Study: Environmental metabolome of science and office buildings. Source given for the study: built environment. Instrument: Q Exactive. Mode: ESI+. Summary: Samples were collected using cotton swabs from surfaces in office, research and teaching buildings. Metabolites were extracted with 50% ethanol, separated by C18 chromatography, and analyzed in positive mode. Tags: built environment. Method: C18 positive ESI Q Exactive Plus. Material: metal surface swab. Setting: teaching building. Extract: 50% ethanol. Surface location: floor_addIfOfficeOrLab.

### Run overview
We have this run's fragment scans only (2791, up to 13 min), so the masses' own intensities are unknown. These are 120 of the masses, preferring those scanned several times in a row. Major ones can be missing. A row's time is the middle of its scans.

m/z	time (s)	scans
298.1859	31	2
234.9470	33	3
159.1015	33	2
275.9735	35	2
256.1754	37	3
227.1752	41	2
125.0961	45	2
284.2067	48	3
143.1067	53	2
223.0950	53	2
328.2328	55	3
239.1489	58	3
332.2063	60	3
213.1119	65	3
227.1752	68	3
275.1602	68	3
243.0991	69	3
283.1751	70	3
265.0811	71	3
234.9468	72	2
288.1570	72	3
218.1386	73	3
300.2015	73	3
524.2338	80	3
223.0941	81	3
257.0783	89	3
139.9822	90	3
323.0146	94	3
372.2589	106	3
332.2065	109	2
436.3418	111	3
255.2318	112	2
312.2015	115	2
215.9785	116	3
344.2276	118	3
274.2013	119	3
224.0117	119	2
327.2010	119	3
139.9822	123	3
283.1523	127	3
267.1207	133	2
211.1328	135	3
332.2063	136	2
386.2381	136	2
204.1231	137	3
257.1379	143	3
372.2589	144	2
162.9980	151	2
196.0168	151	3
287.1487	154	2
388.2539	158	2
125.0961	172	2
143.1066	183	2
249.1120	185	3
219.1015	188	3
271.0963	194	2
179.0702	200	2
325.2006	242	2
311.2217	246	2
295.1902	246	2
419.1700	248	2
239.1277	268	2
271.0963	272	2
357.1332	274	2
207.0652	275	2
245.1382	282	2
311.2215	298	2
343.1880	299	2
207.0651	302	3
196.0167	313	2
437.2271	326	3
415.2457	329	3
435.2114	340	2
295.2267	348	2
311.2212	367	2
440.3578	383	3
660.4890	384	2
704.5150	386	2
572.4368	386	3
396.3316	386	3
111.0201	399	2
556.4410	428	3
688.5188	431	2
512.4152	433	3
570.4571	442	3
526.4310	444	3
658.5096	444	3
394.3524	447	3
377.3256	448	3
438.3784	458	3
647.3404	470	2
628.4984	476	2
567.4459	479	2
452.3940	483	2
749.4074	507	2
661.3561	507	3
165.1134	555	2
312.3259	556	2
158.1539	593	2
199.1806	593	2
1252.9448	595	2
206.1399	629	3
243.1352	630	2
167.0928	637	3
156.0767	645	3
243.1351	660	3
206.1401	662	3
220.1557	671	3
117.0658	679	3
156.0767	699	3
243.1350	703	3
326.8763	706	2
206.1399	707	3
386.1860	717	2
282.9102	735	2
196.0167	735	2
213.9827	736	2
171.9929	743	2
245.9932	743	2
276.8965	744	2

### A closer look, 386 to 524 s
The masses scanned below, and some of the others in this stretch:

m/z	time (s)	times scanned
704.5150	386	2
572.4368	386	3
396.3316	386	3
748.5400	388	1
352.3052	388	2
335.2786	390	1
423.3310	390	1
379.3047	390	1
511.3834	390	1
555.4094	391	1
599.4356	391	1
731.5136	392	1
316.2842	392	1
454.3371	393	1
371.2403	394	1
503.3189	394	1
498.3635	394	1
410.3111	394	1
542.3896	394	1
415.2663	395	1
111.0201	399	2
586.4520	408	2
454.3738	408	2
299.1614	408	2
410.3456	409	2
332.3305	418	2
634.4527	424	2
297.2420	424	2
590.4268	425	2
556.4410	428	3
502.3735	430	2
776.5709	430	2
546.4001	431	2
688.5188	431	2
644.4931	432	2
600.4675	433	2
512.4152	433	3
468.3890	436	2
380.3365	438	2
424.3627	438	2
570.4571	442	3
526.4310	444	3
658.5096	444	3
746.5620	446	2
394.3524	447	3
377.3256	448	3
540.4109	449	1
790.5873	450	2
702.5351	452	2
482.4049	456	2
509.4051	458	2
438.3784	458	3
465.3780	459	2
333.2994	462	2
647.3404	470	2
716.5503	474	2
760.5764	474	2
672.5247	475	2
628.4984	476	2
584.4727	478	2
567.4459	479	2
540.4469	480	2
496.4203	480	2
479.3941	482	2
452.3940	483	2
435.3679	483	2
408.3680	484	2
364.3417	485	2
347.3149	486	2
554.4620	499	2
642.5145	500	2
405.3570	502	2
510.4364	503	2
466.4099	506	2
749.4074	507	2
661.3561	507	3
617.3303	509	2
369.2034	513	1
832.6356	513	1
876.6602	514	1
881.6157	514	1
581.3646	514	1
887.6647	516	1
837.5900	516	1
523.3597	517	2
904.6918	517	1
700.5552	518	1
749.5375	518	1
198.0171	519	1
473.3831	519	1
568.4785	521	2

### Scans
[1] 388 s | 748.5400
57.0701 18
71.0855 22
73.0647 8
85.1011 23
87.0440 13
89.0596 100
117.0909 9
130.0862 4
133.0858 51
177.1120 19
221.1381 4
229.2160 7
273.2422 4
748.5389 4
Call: Tentatively CCCCCCCCCCOCCOCCOCCOCCOCCOCCOCCOCCOCCOCCOCCOCCOCCO or a related isomer (C36H74O14, [M+NH4]+). Class: Organooxygen compounds.
Assigned peaks:
- m/z 57.0701 C4H9+
- m/z 71.0855 C5H11+
- m/z 73.0647 C4H9O+
- m/z 85.1011 C6H13+
- m/z 87.0440 C4H7O2+
- m/z 89.0596 C4H9O2+
- m/z 117.0909 C6H13O2+
- m/z 133.0858 C6H13O3+
- m/z 177.1120 C8H17O4+
- m/z 221.1381 C10H21O5+
- m/z 229.2160 C14H29O2+
- m/z 273.2422 C16H33O3+
- m/z 748.5389 C36H78NO14+ precursor

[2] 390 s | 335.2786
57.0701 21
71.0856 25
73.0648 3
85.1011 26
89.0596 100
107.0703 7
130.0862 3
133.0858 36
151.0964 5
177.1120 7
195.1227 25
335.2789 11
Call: Tentatively 2-[2-[2-(2-decoxyethoxy)ethoxy]ethoxy]ethanol, CCCCCCCCCCOCCOCCOCCOCCO or a related isomer (C18H38O5, [M+H]+). Class: Organooxygen compounds.
Assigned peaks:
- m/z 57.0701 C4H9+
- m/z 71.0856 C5H11+
- m/z 85.1011 C6H13+
- m/z 107.0703 C4H11O3+
- m/z 151.0964 C6H15O4+ (C12H24O lost)
- m/z 195.1227 C8H19O5+ (C10H20 lost)
- m/z 335.2789 C18H39O5+ precursor

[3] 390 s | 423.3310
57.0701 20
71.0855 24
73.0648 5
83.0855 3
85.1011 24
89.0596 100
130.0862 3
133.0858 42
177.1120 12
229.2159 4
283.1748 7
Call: Tentatively CCCCCCCCCCOCCOCCOCCOCCOCCOCCO or a related isomer (C22H46O7, [M+H]+). Class: Organooxygen compounds.
Assigned peaks:
- m/z 57.0701 C4H9+
- m/z 71.0855 C5H11+
- m/z 73.0648 C4H9O+
- m/z 85.1011 C6H13+
- m/z 89.0596 C4H9O2+
- m/z 133.0858 C6H13O3+
- m/z 177.1120 C8H17O4+
- m/z 283.1748 C12H27O7+ (C10H20 lost)

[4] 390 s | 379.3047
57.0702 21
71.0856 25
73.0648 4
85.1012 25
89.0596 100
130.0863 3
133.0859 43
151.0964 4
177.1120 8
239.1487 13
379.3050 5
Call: Tentatively 2-[2-[2-[2-(2-decoxyethoxy)ethoxy]ethoxy]ethoxy]ethanol, CCCCCCCCCCOCCOCCOCCOCCOCCO or a related isomer (C20H42O6, [M+H]+). Class: Organooxygen compounds.
Assigned peaks:
- m/z 57.0702 C4H9+
- m/z 71.0856 C5H11+
- m/z 73.0648 C4H9O+
- m/z 85.1012 C6H13+
- m/z 89.0596 C4H9O2+
- m/z 133.0859 C6H13O3+
- m/z 177.1120 C8H17O4+
- m/z 239.1487 C10H23O6+ (C10H20 lost)
- m/z 379.3050 C20H43O6+ precursor

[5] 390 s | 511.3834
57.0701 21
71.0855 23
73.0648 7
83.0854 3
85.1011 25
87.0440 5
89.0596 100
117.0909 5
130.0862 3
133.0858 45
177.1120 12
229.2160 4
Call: Tentatively CCCCCCCCCCOCCOCCOCCOCCOCCOCCOCCOCCO or a related isomer (C26H54O9, [M+H]+). Class: Organooxygen compounds.
Assigned peaks:
- m/z 57.0701 C4H9+
- m/z 71.0855 C5H11+
- m/z 73.0648 C4H9O+
- m/z 85.1011 C6H13+
- m/z 87.0440 C4H7O2+
- m/z 89.0596 C4H9O2+
- m/z 117.0909 C6H13O2+
- m/z 133.0858 C6H13O3+
- m/z 177.1120 C8H17O4+

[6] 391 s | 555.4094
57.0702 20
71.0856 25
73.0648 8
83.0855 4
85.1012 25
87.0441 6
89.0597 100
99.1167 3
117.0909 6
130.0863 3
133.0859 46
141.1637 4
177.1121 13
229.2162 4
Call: Tentatively CCCCCCCCCCOCCOCCOCCOCCOCCOCCOCCOCCOCCO or a related isomer (C28H58O10, [M+H]+). Class: Organooxygen compounds.
Assigned peaks:
- m/z 57.0702 C4H9+
- m/z 71.0856 C5H11+
- m/z 73.0648 C4H9O+
- m/z 85.1012 C6H13+
- m/z 87.0441 C4H7O2+
- m/z 89.0597 C4H9O2+
- m/z 117.0909 C6H13O2+
- m/z 133.0859 C6H13O3+
- m/z 177.1121 C8H17O4+

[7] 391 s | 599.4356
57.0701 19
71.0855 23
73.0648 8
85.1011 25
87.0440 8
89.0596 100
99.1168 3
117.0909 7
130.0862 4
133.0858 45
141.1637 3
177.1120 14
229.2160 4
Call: Tentatively CCCCCCCCCCOCCOCCOCCOCCOCCOCCOCCOCCOCCOCCO or a related isomer (C30H62O11, [M+H]+). Class: Organooxygen compounds.
Assigned peaks:
- m/z 57.0701 C4H9+
- m/z 71.0855 C5H11+
- m/z 73.0648 C4H9O+
- m/z 85.1011 C6H13+
- m/z 87.0440 C4H7O2+
- m/z 89.0596 C4H9O2+
- m/z 117.0909 C6H13O2+
- m/z 133.0858 C6H13O3+
- m/z 177.1120 C8H17O4+
- m/z 229.2160 C14H29O2+

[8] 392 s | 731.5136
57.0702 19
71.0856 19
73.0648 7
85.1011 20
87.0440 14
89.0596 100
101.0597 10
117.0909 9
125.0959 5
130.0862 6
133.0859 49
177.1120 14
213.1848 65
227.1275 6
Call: Appears at about the same time as scan 1, and the two masses fit one molecule, C36H74O14, as [M+NH4]+ there and [M+H]+ here. The ion is then C36H75O14+.
Assigned peaks:
- m/z 57.0702 C4H9+
- m/z 71.0856 C5H11+
- m/z 73.0648 C4H9O+
- m/z 85.1011 C6H13+
- m/z 87.0440 C4H7O2+
- m/z 89.0596 C4H9O2+
- m/z 101.0597 C5H9O2+
- m/z 117.0909 C6H13O2+
- m/z 125.0959 C8H13O+
- m/z 133.0859 C6H13O3+
- m/z 177.1120 C8H17O4+
- m/z 213.1848 C13H25O2+
- m/z 227.1275 C12H19O4+

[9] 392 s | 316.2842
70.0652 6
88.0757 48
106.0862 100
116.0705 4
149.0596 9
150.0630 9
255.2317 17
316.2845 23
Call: Likely N,N-bis(2-hydroxyethyl)tetradecanamide, CCCCCCCCCCCCCC(=O)N(CCO)CCO or a close isomer (C18H37NO3, [M+H]+). Class: Fatty Acyls.
Assigned peaks:
- m/z 70.0652 C4H8N+
- m/z 88.0757 C4H10NO+
- m/z 106.0862 C4H12NO2+
- m/z 116.0705 C5H10NO2+
- m/z 255.2317 C16H31O2+ (C2H7NO lost)
- m/z 316.2845 C18H38NO3+ precursor

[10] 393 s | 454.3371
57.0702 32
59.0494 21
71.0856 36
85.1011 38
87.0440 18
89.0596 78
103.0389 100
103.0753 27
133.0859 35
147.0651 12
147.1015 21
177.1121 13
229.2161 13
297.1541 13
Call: Tentatively CCCCCCCCCCOCCOCCOCCOCCOCCOCC(=O)O or a related isomer (C22H44O8, [M+NH4]+). Class: Carboxylic acids and derivatives.
Assigned peaks:
- m/z 57.0702 C4H9+
- m/z 59.0494 C3H7O+
- m/z 71.0856 C5H11+
- m/z 85.1011 C6H13+
- m/z 87.0440 C4H7O2+
- m/z 89.0596 C4H9O2+
- m/z 103.0389 C4H7O3+
- m/z 103.0753 C5H11O2+
- m/z 133.0859 C6H13O3+
- m/z 147.0651 C6H11O4+
- m/z 147.1015 C7H15O3+
- m/z 177.1121 C8H17O4+
- m/z 229.2161 C14H29O2+
- m/z 297.1541 C12H25O8+ (C10H23N lost)

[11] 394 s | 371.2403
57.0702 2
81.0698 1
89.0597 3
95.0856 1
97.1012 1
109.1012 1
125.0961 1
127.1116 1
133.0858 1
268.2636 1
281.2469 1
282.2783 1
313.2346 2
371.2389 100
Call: Ion C18H36NaO6+, likely [M+Na]+ of C18H36O6; structure open.
Assigned peaks:
- m/z 57.0702 C4H9+
- m/z 81.0698 C6H9+
- m/z 89.0597 C4H9O2+
- m/z 95.0856 C7H11+
- m/z 97.1012 C7H13+
- m/z 109.1012 C8H13+
- m/z 125.0961 C8H13O+
- m/z 127.1116 C8H15O+
- m/z 133.0858 C6H13O3+
- m/z 313.2346 C16H34NaO4+ (C2H2O2 lost)
- m/z 371.2389 C18H36NaO6+ precursor

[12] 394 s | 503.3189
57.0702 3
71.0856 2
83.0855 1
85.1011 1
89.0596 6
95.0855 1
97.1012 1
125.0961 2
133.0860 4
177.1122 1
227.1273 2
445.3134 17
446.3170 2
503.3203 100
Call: Tentatively CCCCCCCCCCOCCOCCOCCOCCOCCOCCOCC(=O)O or a related isomer (C24H48O9, [M+Na]+). This ion alone may not settle the call.
Assigned peaks:
- m/z 57.0702 C4H9+
- m/z 71.0856 C5H11+
- m/z 83.0855 C6H11+
- m/z 85.1011 C6H13+
- m/z 89.0596 C4H9O2+
- m/z 95.0855 C7H11+
- m/z 97.1012 C7H13+
- m/z 125.0961 C8H13O+
- m/z 133.0860 C6H13O3+
- m/z 177.1122 C8H17O4+
- m/z 227.1273 C12H19O4+
- m/z 445.3134 C22H46NaO7+ (C2H2O2 lost)
- m/z 503.3203 C24H48NaO9+ precursor

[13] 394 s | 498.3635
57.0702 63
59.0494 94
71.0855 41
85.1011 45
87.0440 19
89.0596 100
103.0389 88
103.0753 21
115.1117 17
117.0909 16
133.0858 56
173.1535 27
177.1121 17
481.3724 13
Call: Appears at about the same time as scan 12, and together they fit one molecule, C24H48O9, as [M+Na]+ there and [M+NH4]+ here. Tentatively CCCCCCCCCCOCCOCCOCCOCCOCCOCCOCC(=O)O or a related isomer (C24H48O9, [M+NH4]+).
Assigned peaks:
- m/z 57.0702 C4H9+
- m/z 59.0494 C3H7O+
- m/z 71.0855 C5H11+
- m/z 85.1011 C6H13+
- m/z 87.0440 C4H7O2+
- m/z 89.0596 C4H9O2+
- m/z 103.0389 C4H7O3+
- m/z 103.0753 C5H11O2+
- m/z 115.1117 C7H15O+
- m/z 117.0909 C6H13O2+
- m/z 133.0858 C6H13O3+
- m/z 173.1535 C10H21O2+
- m/z 177.1121 C8H17O4+

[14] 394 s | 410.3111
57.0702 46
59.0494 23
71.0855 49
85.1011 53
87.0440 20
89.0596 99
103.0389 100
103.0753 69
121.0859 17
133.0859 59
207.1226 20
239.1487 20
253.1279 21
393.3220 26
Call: Tentatively 2-[2-[2-[2-(2-decoxyethoxy)ethoxy]ethoxy]ethoxy]acetic acid, CCCCCCCCCCOCCOCCOCCOCCOCC(=O)O or a related isomer (C20H40O7, [M+NH4]+). Class: Carboxylic acids and derivatives.
Assigned peaks:
- m/z 57.0702 C4H9+
- m/z 59.0494 C3H7O+
- m/z 71.0855 C5H11+
- m/z 85.1011 C6H13+
- m/z 87.0440 C4H7O2+
- m/z 89.0596 C4H9O2+
- m/z 103.0389 C4H7O3+
- m/z 103.0753 C5H11O2+
- m/z 121.0859 C5H13O3+
- m/z 133.0859 C6H13O3+
- m/z 207.1226 C9H19O5+
- m/z 239.1487 C10H23O6+ (C10H21NO lost)
- m/z 253.1279 C10H21O7+ (C10H23N lost)

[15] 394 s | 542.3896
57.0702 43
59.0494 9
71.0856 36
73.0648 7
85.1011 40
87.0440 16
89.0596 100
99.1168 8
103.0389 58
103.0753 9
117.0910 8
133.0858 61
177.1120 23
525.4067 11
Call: Tentatively CCCCCCCCCCOCCOCCOCCOCCOCCOCCOCCOCC(=O)O or a related isomer (C26H52O10, [M+NH4]+). Class: Carboxylic acids and derivatives.
Assigned peaks:
- m/z 57.0702 C4H9+
- m/z 59.0494 C3H7O+
- m/z 71.0856 C5H11+
- m/z 73.0648 C4H9O+
- m/z 85.1011 C6H13+
- m/z 87.0440 C4H7O2+
- m/z 89.0596 C4H9O2+
- m/z 99.1168 C7H15+
- m/z 103.0389 C4H7O3+
- m/z 103.0753 C5H11O2+
- m/z 117.0910 C6H13O2+
- m/z 133.0858 C6H13O3+
- m/z 177.1120 C8H17O4+

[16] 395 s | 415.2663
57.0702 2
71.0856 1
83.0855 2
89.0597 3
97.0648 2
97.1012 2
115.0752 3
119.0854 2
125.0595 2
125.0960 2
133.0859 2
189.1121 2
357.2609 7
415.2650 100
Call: Comes out with scan 14, and together they fit one molecule, C20H40O7, as [M+NH4]+ there and [M+Na]+ here. The ion is then C20H40NaO7+.
Assigned peaks:
- m/z 57.0702 C4H9+
- m/z 71.0856 C5H11+
- m/z 83.0855 C6H11+
- m/z 89.0597 C4H9O2+
- m/z 97.0648 C6H9O+
- m/z 97.1012 C7H13+
- m/z 115.0752 C6H11O2+
- m/z 119.0854 C9H11+
- m/z 125.0595 C7H9O2+
- m/z 125.0960 C8H13O+
- m/z 133.0859 C6H13O3+
- m/z 189.1121 C9H17O4+
- m/z 357.2609 C18H38NaO5+ (C2H2O2 lost)
- m/z 415.2650 C20H40NaO7+ precursor

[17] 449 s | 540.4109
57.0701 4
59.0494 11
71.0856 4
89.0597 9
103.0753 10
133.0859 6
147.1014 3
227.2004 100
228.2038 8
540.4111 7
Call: Likely CCCCCCCCCCCC(=O)OCCOCCOCCOCCOCCOCCOCCOC or a close isomer (C27H54O9, [M+NH4]+). Class: Fatty Acyls.
Assigned peaks:
- m/z 59.0494 C3H7O+
- m/z 89.0597 C4H9O2+
- m/z 103.0753 C5H11O2+
- m/z 133.0859 C6H13O3+
- m/z 227.2004 C14H27O2+
- m/z 540.4111 C27H58NO9+ precursor

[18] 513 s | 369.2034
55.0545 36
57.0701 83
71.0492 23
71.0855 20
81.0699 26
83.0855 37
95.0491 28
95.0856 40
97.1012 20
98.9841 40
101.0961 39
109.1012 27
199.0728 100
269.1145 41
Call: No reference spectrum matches. Tentative formulas, best first: C16H34O7P+ 0.34; C21H30NaO4+ 0.13. By mass alone: 109.1012 C8H13+, 101.0961 C6H13O+, 97.1012 C7H13+, 95.0856 C7H11+, 95.0491 C6H7O+, 83.0855 C6H11+, 81.0699 C6H9+, 71.0855 C5H11+, 71.0492 C4H7O+, 57.0701 C4H9+, 55.0545 C4H7+.

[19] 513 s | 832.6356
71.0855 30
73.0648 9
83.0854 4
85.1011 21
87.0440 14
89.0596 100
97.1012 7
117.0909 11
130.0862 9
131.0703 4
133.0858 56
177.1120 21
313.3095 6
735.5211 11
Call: Tentatively CCCCCCCCCCCCCCCCOCCOCCOCCOCCOCCOCCOCCOCCOCCOCCOCCOCCOCCO or a related isomer (C42H86O14, [M+NH4]+). Class: Organooxygen compounds.
Assigned peaks:
- m/z 71.0855 C5H11+
- m/z 73.0648 C4H9O+
- m/z 83.0854 C6H11+
- m/z 85.1011 C6H13+
- m/z 87.0440 C4H7O2+
- m/z 89.0596 C4H9O2+
- m/z 97.1012 C7H13+
- m/z 117.0909 C6H13O2+
- m/z 131.0703 C6H11O3+
- m/z 133.0858 C6H13O3+
- m/z 177.1120 C8H17O4+
- m/z 313.3095 C20H41O2+

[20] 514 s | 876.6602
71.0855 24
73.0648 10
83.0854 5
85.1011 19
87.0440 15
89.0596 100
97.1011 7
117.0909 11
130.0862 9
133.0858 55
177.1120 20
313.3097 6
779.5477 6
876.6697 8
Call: Tentatively CCCCCCCCCCCCCCCCOCCOCCOCCOCCOCCOCCOCCOCCOCCOCCOCCOCCOCCOCCO or a related isomer (C44H90O15, [M+NH4]+). Class: Organooxygen compounds.
Possible structures for C44H90O15 [M+NH4]+ (probability):
- CCCCCCCCCCCCCCCCOCCOCCOCCOCCOCCOCCOCCOCCOCCOCCOCCOCCOCCOCCO: 0.43
- none of these: 0.57
Assigned peaks:
- m/z 71.0855 C5H11+
- m/z 73.0648 C4H9O+
- m/z 83.0854 C6H11+
- m/z 85.1011 C6H13+
- m/z 87.0440 C4H7O2+
- m/z 89.0596 C4H9O2+
- m/z 97.1011 C7H13+
- m/z 117.0909 C6H13O2+
- m/z 133.0858 C6H13O3+
- m/z 177.1120 C8H17O4+
- m/z 313.3097 C20H41O2+
- m/z 876.6697 C44H94NO15+ precursor

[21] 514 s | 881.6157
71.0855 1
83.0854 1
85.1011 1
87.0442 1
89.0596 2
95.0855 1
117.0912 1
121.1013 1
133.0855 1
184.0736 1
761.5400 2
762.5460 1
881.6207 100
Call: Elutes with scan 20, and the two masses fit one molecule, C44H90O15, as [M+NH4]+ there and [M+Na]+ here. Tentatively CCCCCCCCCCCCCCCCOCCOCCOCCOCCOCCOCCOCCOCCOCCOCCOCCOCCOCCOCCO or a related isomer (C44H90O15, [M+Na]+). Class: Organooxygen compounds. This ion alone may not settle the call.
Assigned peaks:
- m/z 71.0855 C5H11+
- m/z 83.0854 C6H11+
- m/z 85.1011 C6H13+
- m/z 87.0442 C4H7O2+
- m/z 89.0596 C4H9O2+
- m/z 95.0855 C7H11+
- m/z 117.0912 C6H13O2+
- m/z 121.1013 C9H13+
- m/z 133.0855 C6H13O3+
- m/z 881.6207 C44H90NaO15+ precursor

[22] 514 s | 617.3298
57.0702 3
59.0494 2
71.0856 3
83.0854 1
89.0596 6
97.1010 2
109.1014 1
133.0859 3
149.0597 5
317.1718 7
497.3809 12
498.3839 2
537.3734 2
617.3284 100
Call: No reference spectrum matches. No confident formula. Mass differences fit SO3 to 537.3734. By mass alone: 133.0859 C6H13O3+, 109.1014 C8H13+, 97.1010 C7H13+, 89.0596 C4H9O2+, 83.0854 C6H11+, 71.0856 C5H11+, 59.0494 C3H7O+, 57.0702 C4H9+. Often a marker: 133.0859 (polyethylene glycol unit), 89.0596 (polyethylene glycol unit); isomers are possible.

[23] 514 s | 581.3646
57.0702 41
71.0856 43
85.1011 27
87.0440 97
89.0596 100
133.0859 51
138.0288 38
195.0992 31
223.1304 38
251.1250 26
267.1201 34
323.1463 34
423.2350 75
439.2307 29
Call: Ion formula probably C30H54NaO9+. This ion alone may not settle the call.
Assigned peaks:
- m/z 57.0702 C4H9+
- m/z 71.0856 C5H11+
- m/z 85.1011 C6H13+
- m/z 87.0440 C4H7O2+
- m/z 89.0596 C4H9O2+
- m/z 133.0859 C6H13O3+
- m/z 195.0992 C9H16NaO3+
- m/z 223.1304 C11H20NaO3+
- m/z 251.1250 C12H20NaO4+
- m/z 267.1201 C12H20NaO5+
- m/z 323.1463 C15H24NaO6+
- m/z 423.2350 C21H36NaO7+ (C9H18O2 lost)
- m/z 439.2307 C21H36NaO8+ (C9H18O lost)

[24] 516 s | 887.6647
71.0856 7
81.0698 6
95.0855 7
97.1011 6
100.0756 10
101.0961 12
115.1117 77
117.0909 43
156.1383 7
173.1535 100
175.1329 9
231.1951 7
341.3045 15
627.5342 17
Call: Ion formula probably C46H95O15+. This ion alone may not settle the call.
Assigned peaks:
- m/z 71.0856 C5H11+
- m/z 81.0698 C6H9+
- m/z 95.0855 C7H11+
- m/z 97.1011 C7H13+
- m/z 101.0961 C6H13O+
- m/z 115.1117 C7H15O+
- m/z 117.0909 C6H13O2+
- m/z 173.1535 C10H21O2+
- m/z 175.1329 C9H19O3+
- m/z 231.1951 C13H27O3+
- m/z 341.3045 C21H41O3+

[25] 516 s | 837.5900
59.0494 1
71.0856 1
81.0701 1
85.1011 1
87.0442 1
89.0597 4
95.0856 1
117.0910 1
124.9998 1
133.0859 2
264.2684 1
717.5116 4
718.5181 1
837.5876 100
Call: Elutes with scan 19, and together they fit one molecule, C42H86O14, as [M+NH4]+ there and [M+Na]+ here. Tentatively CCCCCCCCCCCCCCCCOCCOCCOCCOCCOCCOCCOCCOCCOCCOCCOCCOCCOCCO or a related isomer (C42H86O14, [M+Na]+). This ion alone may not settle the call.
Assigned peaks:
- m/z 59.0494 C3H7O+
- m/z 71.0856 C5H11+
- m/z 81.0701 C6H9+
- m/z 85.1011 C6H13+
- m/z 87.0442 C4H7O2+
- m/z 89.0597 C4H9O2+
- m/z 95.0856 C7H11+
- m/z 117.0910 C6H13O2+
- m/z 133.0859 C6H13O3+
- m/z 837.5876 C42H86NaO14+ precursor

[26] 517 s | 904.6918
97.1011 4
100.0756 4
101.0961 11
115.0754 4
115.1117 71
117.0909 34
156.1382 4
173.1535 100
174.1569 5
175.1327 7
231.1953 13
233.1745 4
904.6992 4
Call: Ion formula probably C46H98NO15+. Class: Organooxygen compounds.
Possible structures for C46H94O15 [M+NH4]+ (probability):
- CCCCOCC(C)OCC(C)OCC(C)OCC(C)OCC(C)OCC(C)OCC(C)OCC(C)OCC(C)OCC(C)OCC(C)OCC(C)OCC(C)OCC(C)O: 0.43
- CCCCOC(C)COC(C)COC(C)COC(C)COC(C)COC(C)COC(C)COC(C)COC(C)COC(C)COC(C)COC(C)COC(C)COC(C)CO: 0.09
- none of these: 0.48
Assigned peaks:
- m/z 101.0961 C6H13O+
- m/z 115.1117 C7H15O+
- m/z 117.0909 C6H13O2+
- m/z 156.1382 C9H18NO+
- m/z 173.1535 C10H21O2+
- m/z 175.1327 C9H19O3+
- m/z 231.1953 C13H27O3+
- m/z 233.1745 C12H25O4+
- m/z 904.6992 C46H98NO15+ precursor

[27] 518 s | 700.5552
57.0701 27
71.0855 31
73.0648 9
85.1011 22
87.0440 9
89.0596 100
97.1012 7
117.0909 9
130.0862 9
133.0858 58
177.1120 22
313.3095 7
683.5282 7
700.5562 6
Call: Tentatively CCCCCCCCCCCCCCCCOCCOCCOCCOCCOCCOCCOCCOCCOCCOCCO or a related isomer (C36H74O11, [M+NH4]+). Class: Organooxygen compounds.
Possible structures for C36H74O11 [M+NH4]+ (probability):
- CCCCCCCCCCCCCCCCOCCOCCOCCOCCOCCOCCOCCOCCOCCOCCO: 0.40
- none of these: 0.60
Assigned peaks:
- m/z 57.0701 C4H9+
- m/z 71.0855 C5H11+
- m/z 73.0648 C4H9O+
- m/z 85.1011 C6H13+
- m/z 87.0440 C4H7O2+
- m/z 89.0596 C4H9O2+
- m/z 97.1012 C7H13+
- m/z 117.0909 C6H13O2+
- m/z 133.0858 C6H13O3+
- m/z 177.1120 C8H17O4+
- m/z 313.3095 C20H41O2+
- m/z 683.5282 C36H75O11+ (NH3 lost)
- m/z 700.5562 C36H78NO11+ precursor

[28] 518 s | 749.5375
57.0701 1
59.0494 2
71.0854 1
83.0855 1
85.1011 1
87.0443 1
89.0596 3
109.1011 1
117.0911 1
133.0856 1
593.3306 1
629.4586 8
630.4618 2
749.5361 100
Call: Tentatively CCCCCCCCCCCCCCCCOCCOCCOCCOCCOCCOCCOCCOCCOCCOCCOCCO or a related isomer (C38H78O12, [M+Na]+). Class: Organooxygen compounds. This ion alone may not settle the call.
Assigned peaks:
- m/z 57.0701 C4H9+
- m/z 59.0494 C3H7O+
- m/z 71.0854 C5H11+
- m/z 83.0855 C6H11+
- m/z 85.1011 C6H13+
- m/z 87.0443 C4H7O2+
- m/z 89.0596 C4H9O2+
- m/z 109.1011 C8H13+
- m/z 117.0911 C6H13O2+
- m/z 133.0856 C6H13O3+
- m/z 629.4586 C33H66NaO9+ (C5H12O3 lost)
- m/z 749.5361 C38H78NaO12+ precursor

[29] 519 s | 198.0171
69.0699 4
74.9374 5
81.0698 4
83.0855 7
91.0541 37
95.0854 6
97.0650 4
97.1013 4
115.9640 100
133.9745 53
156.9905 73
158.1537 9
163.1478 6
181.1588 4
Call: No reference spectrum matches. No confident formula.

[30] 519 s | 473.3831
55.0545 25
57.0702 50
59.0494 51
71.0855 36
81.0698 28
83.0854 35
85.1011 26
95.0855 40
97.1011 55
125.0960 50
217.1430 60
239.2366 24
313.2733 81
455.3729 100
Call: Ion formula probably C27H53O6+.
Assigned peaks:
- m/z 55.0545 C4H7+
- m/z 57.0702 C4H9+
- m/z 59.0494 C3H7O+
- m/z 71.0855 C5H11+
- m/z 81.0698 C6H9+
- m/z 83.0854 C6H11+
- m/z 85.1011 C6H13+
- m/z 95.0855 C7H11+
- m/z 97.1011 C7H13+
- m/z 125.0960 C8H13O+
- m/z 217.1430 C11H21O4+
- m/z 239.2366 C16H31O+
- m/z 313.2733 C19H37O3+ (C8H16O3 lost)
- m/z 455.3729 C27H51O5+ (H2O lost)

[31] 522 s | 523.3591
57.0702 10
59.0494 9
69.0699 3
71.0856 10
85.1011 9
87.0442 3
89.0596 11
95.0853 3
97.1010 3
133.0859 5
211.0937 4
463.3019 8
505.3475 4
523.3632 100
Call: Ion formula probably C28H52NaO7+.
Assigned peaks:
- m/z 57.0702 C4H9+
- m/z 59.0494 C3H7O+
- m/z 69.0699 C5H9+
- m/z 71.0856 C5H11+
- m/z 85.1011 C6H13+
- m/z 87.0442 C4H7O2+
- m/z 95.0853 C7H11+
- m/z 97.1010 C7H13+
- m/z 211.0937 C9H16NaO4+
- m/z 463.3019 C25H44NaO6+ (C3H8O lost)
- m/z 523.3632 C28H52NaO7+ precursor

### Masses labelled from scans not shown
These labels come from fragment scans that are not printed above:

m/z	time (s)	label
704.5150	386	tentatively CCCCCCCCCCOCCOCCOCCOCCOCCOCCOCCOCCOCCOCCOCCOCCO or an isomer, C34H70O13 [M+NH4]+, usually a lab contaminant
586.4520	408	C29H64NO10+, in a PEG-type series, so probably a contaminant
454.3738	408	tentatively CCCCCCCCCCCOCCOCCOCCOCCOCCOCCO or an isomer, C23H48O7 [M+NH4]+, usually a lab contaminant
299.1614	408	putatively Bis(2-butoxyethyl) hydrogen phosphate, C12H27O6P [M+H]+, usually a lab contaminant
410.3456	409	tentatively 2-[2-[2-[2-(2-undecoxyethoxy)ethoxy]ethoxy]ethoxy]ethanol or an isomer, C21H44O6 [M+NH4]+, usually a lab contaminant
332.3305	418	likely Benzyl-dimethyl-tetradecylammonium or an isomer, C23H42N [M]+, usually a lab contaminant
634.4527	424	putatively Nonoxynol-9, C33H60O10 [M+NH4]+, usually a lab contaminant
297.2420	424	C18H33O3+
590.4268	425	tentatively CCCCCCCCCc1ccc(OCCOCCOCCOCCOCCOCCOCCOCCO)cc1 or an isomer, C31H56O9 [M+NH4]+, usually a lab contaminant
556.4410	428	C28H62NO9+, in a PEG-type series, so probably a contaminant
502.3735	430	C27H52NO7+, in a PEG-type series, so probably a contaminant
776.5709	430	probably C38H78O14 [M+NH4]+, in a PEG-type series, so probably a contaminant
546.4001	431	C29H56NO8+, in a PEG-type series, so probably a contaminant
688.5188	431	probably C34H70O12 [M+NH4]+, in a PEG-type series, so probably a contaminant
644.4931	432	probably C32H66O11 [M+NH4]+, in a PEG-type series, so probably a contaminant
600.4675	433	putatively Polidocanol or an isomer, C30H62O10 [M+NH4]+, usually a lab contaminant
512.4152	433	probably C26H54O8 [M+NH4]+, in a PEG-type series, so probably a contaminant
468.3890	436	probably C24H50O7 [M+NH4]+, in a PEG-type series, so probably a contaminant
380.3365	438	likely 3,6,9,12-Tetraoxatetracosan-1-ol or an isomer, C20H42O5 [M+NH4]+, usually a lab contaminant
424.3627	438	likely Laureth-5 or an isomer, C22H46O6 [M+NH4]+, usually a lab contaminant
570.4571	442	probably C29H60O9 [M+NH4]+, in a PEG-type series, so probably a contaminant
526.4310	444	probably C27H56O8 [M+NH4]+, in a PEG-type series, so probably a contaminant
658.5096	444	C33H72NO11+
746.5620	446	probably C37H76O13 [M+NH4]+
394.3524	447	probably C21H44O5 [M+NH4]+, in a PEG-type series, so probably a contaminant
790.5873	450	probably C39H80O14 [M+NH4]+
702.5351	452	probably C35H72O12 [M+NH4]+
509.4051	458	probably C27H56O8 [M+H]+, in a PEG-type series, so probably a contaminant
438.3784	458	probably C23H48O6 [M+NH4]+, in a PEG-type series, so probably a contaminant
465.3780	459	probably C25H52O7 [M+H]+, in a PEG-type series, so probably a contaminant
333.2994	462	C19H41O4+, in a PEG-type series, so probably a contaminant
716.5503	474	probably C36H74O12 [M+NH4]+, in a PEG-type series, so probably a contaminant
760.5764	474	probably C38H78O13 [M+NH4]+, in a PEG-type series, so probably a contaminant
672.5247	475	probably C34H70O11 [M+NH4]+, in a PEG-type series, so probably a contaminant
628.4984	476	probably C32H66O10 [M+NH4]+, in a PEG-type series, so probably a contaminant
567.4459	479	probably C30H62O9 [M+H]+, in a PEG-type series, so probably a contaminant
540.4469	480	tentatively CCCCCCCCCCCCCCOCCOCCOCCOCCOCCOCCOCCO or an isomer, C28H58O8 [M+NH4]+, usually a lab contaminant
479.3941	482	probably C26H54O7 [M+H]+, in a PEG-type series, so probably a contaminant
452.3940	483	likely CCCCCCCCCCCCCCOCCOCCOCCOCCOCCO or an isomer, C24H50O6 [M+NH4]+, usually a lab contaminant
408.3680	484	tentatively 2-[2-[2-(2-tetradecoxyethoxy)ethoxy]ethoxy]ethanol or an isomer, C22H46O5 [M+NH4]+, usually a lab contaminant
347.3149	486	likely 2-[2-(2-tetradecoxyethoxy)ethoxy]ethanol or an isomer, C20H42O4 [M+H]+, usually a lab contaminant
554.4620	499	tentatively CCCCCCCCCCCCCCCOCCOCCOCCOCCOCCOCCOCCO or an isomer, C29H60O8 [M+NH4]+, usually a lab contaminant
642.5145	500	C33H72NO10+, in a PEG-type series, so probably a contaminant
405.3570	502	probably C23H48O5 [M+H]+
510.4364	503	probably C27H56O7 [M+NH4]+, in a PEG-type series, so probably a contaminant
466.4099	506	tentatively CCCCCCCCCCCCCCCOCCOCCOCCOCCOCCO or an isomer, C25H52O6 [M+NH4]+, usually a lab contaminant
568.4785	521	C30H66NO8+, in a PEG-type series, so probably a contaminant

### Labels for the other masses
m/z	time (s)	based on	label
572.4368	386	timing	probably [M+NH4]+ of the molecule that gives 555.4094 (tentatively CCCCCCCCCCOCCOCCOCCOCCOCCOCCOCCOCCOCCO or an isomer), usually a lab contaminant
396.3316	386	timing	probably [M+NH4]+ of the molecule that gives 379.3047 (C20H42O6), usually a lab contaminant
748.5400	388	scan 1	tentatively CCCCCCCCCCOCCOCCOCCOCCOCCOCCOCCOCCOCCOCCOCCOCCOCCO or an isomer, C36H74O14 [M+NH4]+, usually a lab contaminant
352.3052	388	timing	probably [M+NH4]+ of the molecule that gives 335.2786 (C18H38O5), usually a lab contaminant
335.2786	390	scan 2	tentatively 2-[2-[2-(2-decoxyethoxy)ethoxy]ethoxy]ethanol or an isomer, C18H38O5 [M+H]+, usually a lab contaminant
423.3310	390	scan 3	tentatively CCCCCCCCCCOCCOCCOCCOCCOCCOCCO or an isomer, C22H46O7 [M+H]+, usually a lab contaminant
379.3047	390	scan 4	tentatively 2-[2-[2-[2-(2-decoxyethoxy)ethoxy]ethoxy]ethoxy]ethanol or an isomer, C20H42O6 [M+H]+, usually a lab contaminant
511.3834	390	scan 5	tentatively CCCCCCCCCCOCCOCCOCCOCCOCCOCCOCCOCCO or an isomer, C26H54O9 [M+H]+, usually a lab contaminant
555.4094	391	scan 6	tentatively CCCCCCCCCCOCCOCCOCCOCCOCCOCCOCCOCCOCCO or an isomer, C28H58O10 [M+H]+, usually a lab contaminant
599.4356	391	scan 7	tentatively CCCCCCCCCCOCCOCCOCCOCCOCCOCCOCCOCCOCCOCCO or an isomer, C30H62O11 [M+H]+, usually a lab contaminant
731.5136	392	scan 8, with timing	probably [M+H]+ of the molecule that gives 748.5400 (C36H74O14), usually a lab contaminant
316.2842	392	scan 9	likely N,N-bis(2-hydroxyethyl)tetradecanamide or an isomer, C18H37NO3 [M+H]+, usually a lab contaminant
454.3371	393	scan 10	tentatively CCCCCCCCCCOCCOCCOCCOCCOCCOCC(=O)O or an isomer, C22H44O8 [M+NH4]+, usually a lab contaminant
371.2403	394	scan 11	probably C18H36O6 [M+Na]+
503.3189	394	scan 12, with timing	probably [M+Na]+ of the molecule that gives 498.3635 (tentatively CCCCCCCCCCOCCOCCOCCOCCOCCOCCOCC(=O)O or an isomer), usually a lab contaminant
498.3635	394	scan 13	tentatively CCCCCCCCCCOCCOCCOCCOCCOCCOCCOCC(=O)O or an isomer, C24H48O9 [M+NH4]+, usually a lab contaminant
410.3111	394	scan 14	tentatively 2-[2-[2-[2-(2-decoxyethoxy)ethoxy]ethoxy]ethoxy]acetic acid or an isomer, C20H40O7 [M+NH4]+, usually a lab contaminant
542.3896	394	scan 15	tentatively CCCCCCCCCCOCCOCCOCCOCCOCCOCCOCCOCC(=O)O or an isomer, C26H52O10 [M+NH4]+, usually a lab contaminant
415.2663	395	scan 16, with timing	probably [M+Na]+ of the molecule that gives 410.3111 (C20H40O7), usually a lab contaminant
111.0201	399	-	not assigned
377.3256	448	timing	probably [M+H]+ of the molecule that gives 394.3524 (C21H44O5), in a PEG-type series, so probably a contaminant
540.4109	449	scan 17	likely CCCCCCCCCCCC(=O)OCCOCCOCCOCCOCCOCCOCCOC or an isomer, C27H54O9 [M+NH4]+, usually a lab contaminant
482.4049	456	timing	probably [M+NH4]+ of the molecule that gives 465.3780 (C25H52O7), in a PEG-type series, so probably a contaminant
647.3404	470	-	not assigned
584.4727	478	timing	probably [M+NH4]+ of the molecule that gives 567.4459 (C30H62O9), in a PEG-type series, so probably a contaminant
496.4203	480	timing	probably [M+NH4]+ of the molecule that gives 479.3941 (C26H54O7), in a PEG-type series, so probably a contaminant
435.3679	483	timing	probably [M+H]+ of the molecule that gives 452.3940 (likely CCCCCCCCCCCCCCOCCOCCOCCOCCOCCO or an isomer), usually a lab contaminant
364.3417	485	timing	probably [M+NH4]+ of the molecule that gives 347.3149 (likely 2-[2-(2-tetradecoxyethoxy)ethoxy]ethanol or an isomer), usually a lab contaminant
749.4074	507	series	probably a PEG-type polymer or detergent, one of a series 44.026 Da apart in neutral mass
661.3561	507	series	probably a PEG-type polymer or detergent, one of a series 44.026 Da apart in neutral mass
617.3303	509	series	probably a PEG-type polymer or detergent, one of a series 44.026 Da apart in neutral mass
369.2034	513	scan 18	not assigned
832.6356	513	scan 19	tentatively CCCCCCCCCCCCCCCCOCCOCCOCCOCCOCCOCCOCCOCCOCCOCCOCCOCCOCCO or an isomer, C42H86O14 [M+NH4]+, usually a lab contaminant
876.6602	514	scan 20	tentatively CCCCCCCCCCCCCCCCOCCOCCOCCOCCOCCOCCOCCOCCOCCOCCOCCOCCOCCOCCO or an isomer, C44H90O15 [M+NH4]+, usually a lab contaminant
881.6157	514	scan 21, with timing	probably [M+Na]+ of the molecule that gives 876.6602 (C44H90O15), usually a lab contaminant
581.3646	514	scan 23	tentatively C30H54NaO9+
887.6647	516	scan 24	tentatively C46H95O15+
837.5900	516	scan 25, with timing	probably [M+Na]+ of the molecule that gives 832.6356 (C42H86O14), usually a lab contaminant
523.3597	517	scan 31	tentatively C28H52NaO7+
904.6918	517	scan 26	tentatively C46H98NO15+
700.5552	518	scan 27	tentatively CCCCCCCCCCCCCCCCOCCOCCOCCOCCOCCOCCOCCOCCOCCOCCO or an isomer, C36H74O11 [M+NH4]+, usually a lab contaminant
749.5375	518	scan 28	tentatively CCCCCCCCCCCCCCCCOCCOCCOCCOCCOCCOCCOCCOCCOCCOCCOCCO or an isomer, C38H78O12 [M+Na]+, usually a lab contaminant
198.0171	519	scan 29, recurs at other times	not assigned (perhaps background, or a peak's tail)
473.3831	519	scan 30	tentatively C27H53O6+

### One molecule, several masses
- At 388 s, 2 masses probably come from one molecule, tentatively CCCCCCCCCCOCCOCCOCCOCCOCCOCCOCCOCCOCCOCCOCCOCCOCCO or an isomer (C36H74O14), usually a lab contaminant: 748.5400 [M+NH4]+ and 731.5136 [M+H]+.
- At 390 s, 2 masses probably come from one molecule, tentatively 2-[2-[2-(2-decoxyethoxy)ethoxy]ethoxy]ethanol or an isomer (C18H38O5), usually a lab contaminant: 335.2786 [M+H]+ and 352.3052 [M+NH4]+.
- At 390 s, 2 masses probably come from one molecule, tentatively 2-[2-[2-[2-(2-decoxyethoxy)ethoxy]ethoxy]ethoxy]ethanol or an isomer (C20H42O6), usually a lab contaminant: 379.3047 [M+H]+ and 396.3316 [M+NH4]+.
- At 391 s, 2 masses probably come from one molecule, tentatively CCCCCCCCCCOCCOCCOCCOCCOCCOCCOCCOCCOCCO or an isomer (C28H58O10), usually a lab contaminant: 555.4094 [M+H]+ and 572.4368 [M+NH4]+.
- At 394 s, 2 masses probably come from one molecule, tentatively CCCCCCCCCCOCCOCCOCCOCCOCCOCCOCC(=O)O or an isomer (C24H48O9), usually a lab contaminant: 498.3635 [M+NH4]+ and 503.3189 [M+Na]+.
- At 394 s, 2 masses probably come from one molecule, tentatively 2-[2-[2-[2-(2-decoxyethoxy)ethoxy]ethoxy]ethoxy]acetic acid or an isomer (C20H40O7), usually a lab contaminant: 410.3111 [M+NH4]+ and 415.2663 [M+Na]+.
- At 447 s, 2 masses probably come from one molecule, C21H44O5, in a PEG-type series, so probably a contaminant: 394.3524 [M+NH4]+ and 377.3256 [M+H]+.
- At 459 s, 2 masses probably come from one molecule, C25H52O7, in a PEG-type series, so probably a contaminant: 465.3780 [M+H]+ and 482.4049 [M+NH4]+.
- At 479 s, 2 masses probably come from one molecule, C30H62O9, in a PEG-type series, so probably a contaminant: 567.4459 [M+H]+ and 584.4727 [M+NH4]+.
- At 482 s, 2 masses probably come from one molecule, C26H54O7, in a PEG-type series, so probably a contaminant: 479.3941 [M+H]+ and 496.4203 [M+NH4]+.
- At 483 s, 2 masses probably come from one molecule, likely CCCCCCCCCCCCCCOCCOCCOCCOCCOCCO or an isomer (C24H50O6), usually a lab contaminant: 452.3940 [M+NH4]+ and 435.3679 [M+H]+.
- At 486 s, 2 masses probably come from one molecule, likely 2-[2-(2-tetradecoxyethoxy)ethoxy]ethanol or an isomer (C20H42O4), usually a lab contaminant: 347.3149 [M+H]+ and 364.3417 [M+NH4]+.
- At 513 s, 2 masses probably come from one molecule, tentatively CCCCCCCCCCCCCCCCOCCOCCOCCOCCOCCOCCOCCOCCOCCOCCOCCOCCOCCO or an isomer (C42H86O14), usually a lab contaminant: 832.6356 [M+NH4]+ and 837.5900 [M+Na]+.
- At 514 s, 2 masses probably come from one molecule, tentatively CCCCCCCCCCCCCCCCOCCOCCOCCOCCOCCOCCOCCOCCOCCOCCOCCOCCOCCOCCO or an isomer (C44H90O15), usually a lab contaminant: 876.6602 [M+NH4]+ and 881.6157 [M+Na]+.